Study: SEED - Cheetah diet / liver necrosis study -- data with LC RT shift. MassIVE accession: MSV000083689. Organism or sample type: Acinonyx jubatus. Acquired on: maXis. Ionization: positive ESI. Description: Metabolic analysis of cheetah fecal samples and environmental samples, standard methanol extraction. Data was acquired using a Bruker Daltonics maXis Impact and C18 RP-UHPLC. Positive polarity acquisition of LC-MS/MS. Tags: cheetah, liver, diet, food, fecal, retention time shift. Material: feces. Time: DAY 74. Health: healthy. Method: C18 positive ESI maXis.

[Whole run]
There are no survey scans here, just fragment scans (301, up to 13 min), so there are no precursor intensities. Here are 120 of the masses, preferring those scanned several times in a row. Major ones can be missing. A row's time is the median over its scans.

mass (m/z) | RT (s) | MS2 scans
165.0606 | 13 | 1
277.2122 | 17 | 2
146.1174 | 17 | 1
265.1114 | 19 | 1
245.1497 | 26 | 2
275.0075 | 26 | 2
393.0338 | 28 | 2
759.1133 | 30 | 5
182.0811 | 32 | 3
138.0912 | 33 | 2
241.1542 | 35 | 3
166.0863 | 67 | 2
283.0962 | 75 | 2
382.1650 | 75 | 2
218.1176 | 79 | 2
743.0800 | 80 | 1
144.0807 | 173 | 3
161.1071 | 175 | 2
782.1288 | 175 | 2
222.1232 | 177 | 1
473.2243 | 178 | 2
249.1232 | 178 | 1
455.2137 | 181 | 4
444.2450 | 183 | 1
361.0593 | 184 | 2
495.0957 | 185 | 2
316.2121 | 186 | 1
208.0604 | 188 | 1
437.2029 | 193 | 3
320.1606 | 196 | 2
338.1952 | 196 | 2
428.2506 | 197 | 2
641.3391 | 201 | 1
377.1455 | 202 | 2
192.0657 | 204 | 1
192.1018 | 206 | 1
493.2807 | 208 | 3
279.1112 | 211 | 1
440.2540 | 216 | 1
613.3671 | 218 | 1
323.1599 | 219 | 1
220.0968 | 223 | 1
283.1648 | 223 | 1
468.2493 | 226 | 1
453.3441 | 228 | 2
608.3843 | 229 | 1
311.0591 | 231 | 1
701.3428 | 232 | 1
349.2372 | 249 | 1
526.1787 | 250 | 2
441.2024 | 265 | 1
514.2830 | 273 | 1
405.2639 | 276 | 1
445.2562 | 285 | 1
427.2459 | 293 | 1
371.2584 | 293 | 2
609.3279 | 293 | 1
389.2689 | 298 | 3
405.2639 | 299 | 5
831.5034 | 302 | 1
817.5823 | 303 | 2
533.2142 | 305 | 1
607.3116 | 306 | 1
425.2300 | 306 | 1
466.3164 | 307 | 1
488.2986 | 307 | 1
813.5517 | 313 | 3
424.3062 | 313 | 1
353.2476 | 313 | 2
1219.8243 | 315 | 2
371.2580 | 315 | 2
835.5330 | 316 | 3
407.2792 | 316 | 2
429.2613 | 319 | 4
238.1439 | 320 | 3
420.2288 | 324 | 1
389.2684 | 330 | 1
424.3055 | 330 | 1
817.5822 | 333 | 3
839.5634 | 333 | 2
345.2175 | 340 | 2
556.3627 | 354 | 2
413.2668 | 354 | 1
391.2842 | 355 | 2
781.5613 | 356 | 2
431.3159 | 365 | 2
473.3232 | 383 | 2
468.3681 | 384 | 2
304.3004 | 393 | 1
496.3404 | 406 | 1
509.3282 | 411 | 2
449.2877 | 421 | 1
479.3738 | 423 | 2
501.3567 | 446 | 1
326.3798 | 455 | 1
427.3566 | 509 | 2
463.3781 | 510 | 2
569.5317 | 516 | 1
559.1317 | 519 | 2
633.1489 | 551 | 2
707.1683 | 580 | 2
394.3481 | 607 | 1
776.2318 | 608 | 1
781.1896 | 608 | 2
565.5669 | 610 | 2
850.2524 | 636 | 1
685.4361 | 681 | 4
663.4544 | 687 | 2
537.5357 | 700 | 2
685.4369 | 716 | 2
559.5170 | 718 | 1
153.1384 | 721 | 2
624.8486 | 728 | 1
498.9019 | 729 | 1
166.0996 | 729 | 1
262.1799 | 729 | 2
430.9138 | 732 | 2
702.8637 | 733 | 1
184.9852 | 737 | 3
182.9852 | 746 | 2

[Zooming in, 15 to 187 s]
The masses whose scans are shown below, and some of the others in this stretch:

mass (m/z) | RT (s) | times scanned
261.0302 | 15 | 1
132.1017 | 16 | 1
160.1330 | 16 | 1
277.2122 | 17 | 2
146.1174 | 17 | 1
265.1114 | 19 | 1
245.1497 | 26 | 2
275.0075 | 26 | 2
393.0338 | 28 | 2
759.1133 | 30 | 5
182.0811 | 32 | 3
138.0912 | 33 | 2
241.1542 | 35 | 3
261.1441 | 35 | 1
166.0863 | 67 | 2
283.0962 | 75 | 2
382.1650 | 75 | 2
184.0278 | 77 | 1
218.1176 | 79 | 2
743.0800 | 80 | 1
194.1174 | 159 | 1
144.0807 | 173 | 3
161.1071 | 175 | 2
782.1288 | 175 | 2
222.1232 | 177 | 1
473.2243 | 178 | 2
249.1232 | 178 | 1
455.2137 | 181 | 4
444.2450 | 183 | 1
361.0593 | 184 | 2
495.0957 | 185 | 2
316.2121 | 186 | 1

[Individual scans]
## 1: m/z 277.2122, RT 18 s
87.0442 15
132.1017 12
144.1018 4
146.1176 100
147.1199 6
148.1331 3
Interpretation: Tentative formulas, best first: C13H29N2O4+, score 0.75. Under C13H29N2O4+: peaks explained: 146.1176 C7H16NO2+, 144.1018 C7H14NO2+, 132.1017 C6H14NO2+, 87.0442 C4H7O2+.

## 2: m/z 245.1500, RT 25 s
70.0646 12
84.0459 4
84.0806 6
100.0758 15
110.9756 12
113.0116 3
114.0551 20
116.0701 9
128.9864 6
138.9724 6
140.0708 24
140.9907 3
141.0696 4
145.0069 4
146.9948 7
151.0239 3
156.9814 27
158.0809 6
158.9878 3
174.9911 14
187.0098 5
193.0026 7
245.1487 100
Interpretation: The ion is C11H21N2O4+. This scan alone may not settle the call.

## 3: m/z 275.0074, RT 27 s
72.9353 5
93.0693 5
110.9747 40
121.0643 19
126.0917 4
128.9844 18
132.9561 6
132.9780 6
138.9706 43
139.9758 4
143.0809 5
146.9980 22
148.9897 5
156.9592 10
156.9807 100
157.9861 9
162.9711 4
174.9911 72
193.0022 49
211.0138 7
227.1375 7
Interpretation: Likely metal adduct ion.

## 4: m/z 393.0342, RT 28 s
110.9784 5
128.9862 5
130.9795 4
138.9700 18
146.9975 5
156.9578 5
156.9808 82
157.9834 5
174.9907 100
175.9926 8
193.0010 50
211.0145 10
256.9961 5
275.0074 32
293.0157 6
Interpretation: Tentative formulas, best first: C11H13N4O10S+, score 0.55. If right, neutral C11H12N4O10S, [M+H]+. Under C11H13N4O10S+: assigned product ions: 256.9961 C6H9O9S+, 174.9907 C2H7O7S+, 138.9700 C2H3O5S+, 130.9795 C4H3O3S+.

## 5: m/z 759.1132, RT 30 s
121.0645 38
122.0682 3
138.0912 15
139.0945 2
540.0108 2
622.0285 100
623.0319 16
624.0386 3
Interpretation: Low-mass fragments fit 138.0912 C8H12NO+, 121.0645 C8H9O+.

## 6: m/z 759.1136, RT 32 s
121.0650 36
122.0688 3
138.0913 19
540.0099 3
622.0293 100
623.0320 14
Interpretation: Low-mass fragments fit 138.0913 C8H12NO+, 121.0650 C8H9O+.

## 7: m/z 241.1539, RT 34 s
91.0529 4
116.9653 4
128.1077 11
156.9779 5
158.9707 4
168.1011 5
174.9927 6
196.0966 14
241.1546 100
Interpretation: Ion formula probably C12H21N2O3+. This scan alone may not settle the call.
Annotated peaks:
- 241.1546 precursor
- 196.0966 C10H14NO3+
- 168.1011 C9H14NO2+
- 128.1077 C7H14NO+

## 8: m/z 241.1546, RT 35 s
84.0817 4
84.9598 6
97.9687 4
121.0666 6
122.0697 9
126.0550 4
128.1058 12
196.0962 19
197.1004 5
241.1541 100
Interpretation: Ion formula probably C12H21N2O3+.

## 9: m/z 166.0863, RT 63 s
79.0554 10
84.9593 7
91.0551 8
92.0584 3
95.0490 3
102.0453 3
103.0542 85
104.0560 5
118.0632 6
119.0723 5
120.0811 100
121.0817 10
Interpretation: [M+H]+ of C9H11NO2; best candidate, uncertain: Phenylalanine, NC(Cc1ccccc1)C(=O)O.
Candidates for C9H11NO2 [M+H]+, with the chance of each:
- 66% Phenylalanine, NC(Cc1ccccc1)C(=O)O
- 34% other
Annotated peaks:
- 120.0811 C8H10N+
- 103.0542 C8H7+
- 91.0551 C7H7+

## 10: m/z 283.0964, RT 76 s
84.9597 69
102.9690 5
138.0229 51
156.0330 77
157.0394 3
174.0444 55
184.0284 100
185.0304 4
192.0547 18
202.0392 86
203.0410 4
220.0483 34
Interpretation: Likely calcium adduct ion: CaC11H19N2O4+.

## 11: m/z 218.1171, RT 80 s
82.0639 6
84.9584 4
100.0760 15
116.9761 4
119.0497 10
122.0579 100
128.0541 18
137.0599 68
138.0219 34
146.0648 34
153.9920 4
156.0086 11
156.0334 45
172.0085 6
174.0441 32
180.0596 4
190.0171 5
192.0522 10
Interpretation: Low-mass fragments fit 137.0599 C8H9O2+, 100.0760 C5H10NO+.

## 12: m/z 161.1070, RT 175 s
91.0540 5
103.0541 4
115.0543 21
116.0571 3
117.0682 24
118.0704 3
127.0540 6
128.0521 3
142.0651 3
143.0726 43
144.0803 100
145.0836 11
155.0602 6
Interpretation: Likely Tryptamine, NCCc1c[nH]c2ccccc12 (C10H12N2, [M+H]+). Class: Indoles and derivatives.
Candidates for C10H12N2 [M+H]+, with the chance of each:
- 83% Tryptamine, NCCc1c[nH]c2ccccc12
- 17% other
Annotated peaks:
- 144.0803 C10H10N+
- 143.0726 C10H9N+•
- 115.0543 C9H7+
- 103.0541 C8H7+
- 91.0540 C7H7+

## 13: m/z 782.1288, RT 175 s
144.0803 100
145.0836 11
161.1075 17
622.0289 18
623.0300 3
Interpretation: Low-mass fragments fit 161.1075 C10H13N2+, 144.0803 C10H10N+.

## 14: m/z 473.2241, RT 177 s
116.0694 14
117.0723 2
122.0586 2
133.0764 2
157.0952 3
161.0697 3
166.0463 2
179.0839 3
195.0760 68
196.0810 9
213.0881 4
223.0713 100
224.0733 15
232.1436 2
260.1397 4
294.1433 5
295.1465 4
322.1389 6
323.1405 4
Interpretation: Ion formula probably C20H33N4O9+. This ion alone may not settle the call.
Annotated peaks:
- 322.1389 C15H20N3O5+
- 294.1433 C14H20N3O4+
- 223.0713 C10H11N2O4+
- 195.0760 C9H11N2O3+

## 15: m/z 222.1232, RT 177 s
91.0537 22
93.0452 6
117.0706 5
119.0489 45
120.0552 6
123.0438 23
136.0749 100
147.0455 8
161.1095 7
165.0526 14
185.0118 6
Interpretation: Ion formula probably C11H16N3O2+.
Annotated peaks:
- 165.0526 C7H7N3O2+•
- 136.0749 C8H10NO+
- 123.0438 C7H7O2+
- 119.0489 C8H7O+
- 117.0706 C9H9+
- 93.0452 C5H5N2+
- 91.0537 C7H7+

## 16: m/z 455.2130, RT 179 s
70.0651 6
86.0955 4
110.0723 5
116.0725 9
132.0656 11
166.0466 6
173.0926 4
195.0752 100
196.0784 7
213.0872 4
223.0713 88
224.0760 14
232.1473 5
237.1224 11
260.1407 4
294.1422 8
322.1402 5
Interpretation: Low-mass fragments fit 132.0656 C5H10NO3+, 70.0651 C4H8N+.

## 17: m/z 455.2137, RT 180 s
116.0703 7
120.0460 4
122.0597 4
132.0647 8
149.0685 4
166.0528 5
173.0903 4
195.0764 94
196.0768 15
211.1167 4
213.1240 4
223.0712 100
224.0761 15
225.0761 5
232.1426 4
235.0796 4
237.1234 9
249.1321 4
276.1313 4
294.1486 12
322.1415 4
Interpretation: Ion formula probably C20H31N4O8+. This ion alone may not settle the call.
Annotated peaks:
- 294.1486 C19H20NO2+
- 249.1321 C11H21O6+
- 237.1234 C12H17N2O3+
- 223.0712 C10H11N2O4+
- 213.1240 C10H17N2O3+
- 195.0764 C9H11N2O3+
- 132.0647 C5H10NO3+
- 116.0703 C5H10NO2+

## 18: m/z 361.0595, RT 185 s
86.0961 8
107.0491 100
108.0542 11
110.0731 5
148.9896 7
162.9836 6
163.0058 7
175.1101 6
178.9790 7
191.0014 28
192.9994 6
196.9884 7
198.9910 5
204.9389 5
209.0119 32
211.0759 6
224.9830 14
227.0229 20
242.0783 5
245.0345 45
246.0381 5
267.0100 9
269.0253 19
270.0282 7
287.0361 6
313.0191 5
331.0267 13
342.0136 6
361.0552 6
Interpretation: Tentative formulas, best first: C15H13N4O5S+, score 0.41. Low-mass fragments fit 107.0491 C7H7O+, 86.0961 C5H12N+.

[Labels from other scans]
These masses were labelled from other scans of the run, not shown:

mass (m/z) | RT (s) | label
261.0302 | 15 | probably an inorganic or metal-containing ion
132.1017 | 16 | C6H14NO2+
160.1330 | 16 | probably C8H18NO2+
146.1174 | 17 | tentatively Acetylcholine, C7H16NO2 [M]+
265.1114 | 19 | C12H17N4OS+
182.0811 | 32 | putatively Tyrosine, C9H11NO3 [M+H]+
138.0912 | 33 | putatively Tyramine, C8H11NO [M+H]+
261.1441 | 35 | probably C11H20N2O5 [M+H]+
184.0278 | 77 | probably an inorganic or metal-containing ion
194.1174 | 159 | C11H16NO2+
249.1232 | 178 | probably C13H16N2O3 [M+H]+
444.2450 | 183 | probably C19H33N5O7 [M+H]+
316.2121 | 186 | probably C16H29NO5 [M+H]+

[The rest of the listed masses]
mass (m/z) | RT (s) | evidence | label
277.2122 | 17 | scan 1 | no label
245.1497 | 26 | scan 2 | probably C11H21N2O4+
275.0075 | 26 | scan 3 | probably a metal adduct ion
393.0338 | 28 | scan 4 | no label
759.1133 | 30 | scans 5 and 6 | no label
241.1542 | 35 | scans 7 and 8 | tentatively C12H21N2O3+
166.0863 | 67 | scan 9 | tentatively Phenylalanine, C9H11NO2 [M+H]+
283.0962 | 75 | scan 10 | probably a calcium adduct ion
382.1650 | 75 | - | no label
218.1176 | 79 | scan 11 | no label
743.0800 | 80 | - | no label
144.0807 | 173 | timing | probably [M+H-NH3]+ of the molecule that gives 161.1071 (likely Tryptamine)
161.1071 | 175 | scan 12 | likely Tryptamine, C10H12N2 [M+H]+
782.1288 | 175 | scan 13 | no label
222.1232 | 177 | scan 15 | tentatively C11H16N3O2+
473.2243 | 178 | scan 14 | tentatively C20H33N4O9+
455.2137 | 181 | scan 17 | tentatively C20H31N4O8+
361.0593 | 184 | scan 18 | no label
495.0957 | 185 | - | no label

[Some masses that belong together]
- At 175 s, 2 masses probably come from one molecule, likely Tryptamine (C10H12N2): 161.1071 [M+H]+ and 144.0807 [M+H-NH3]+.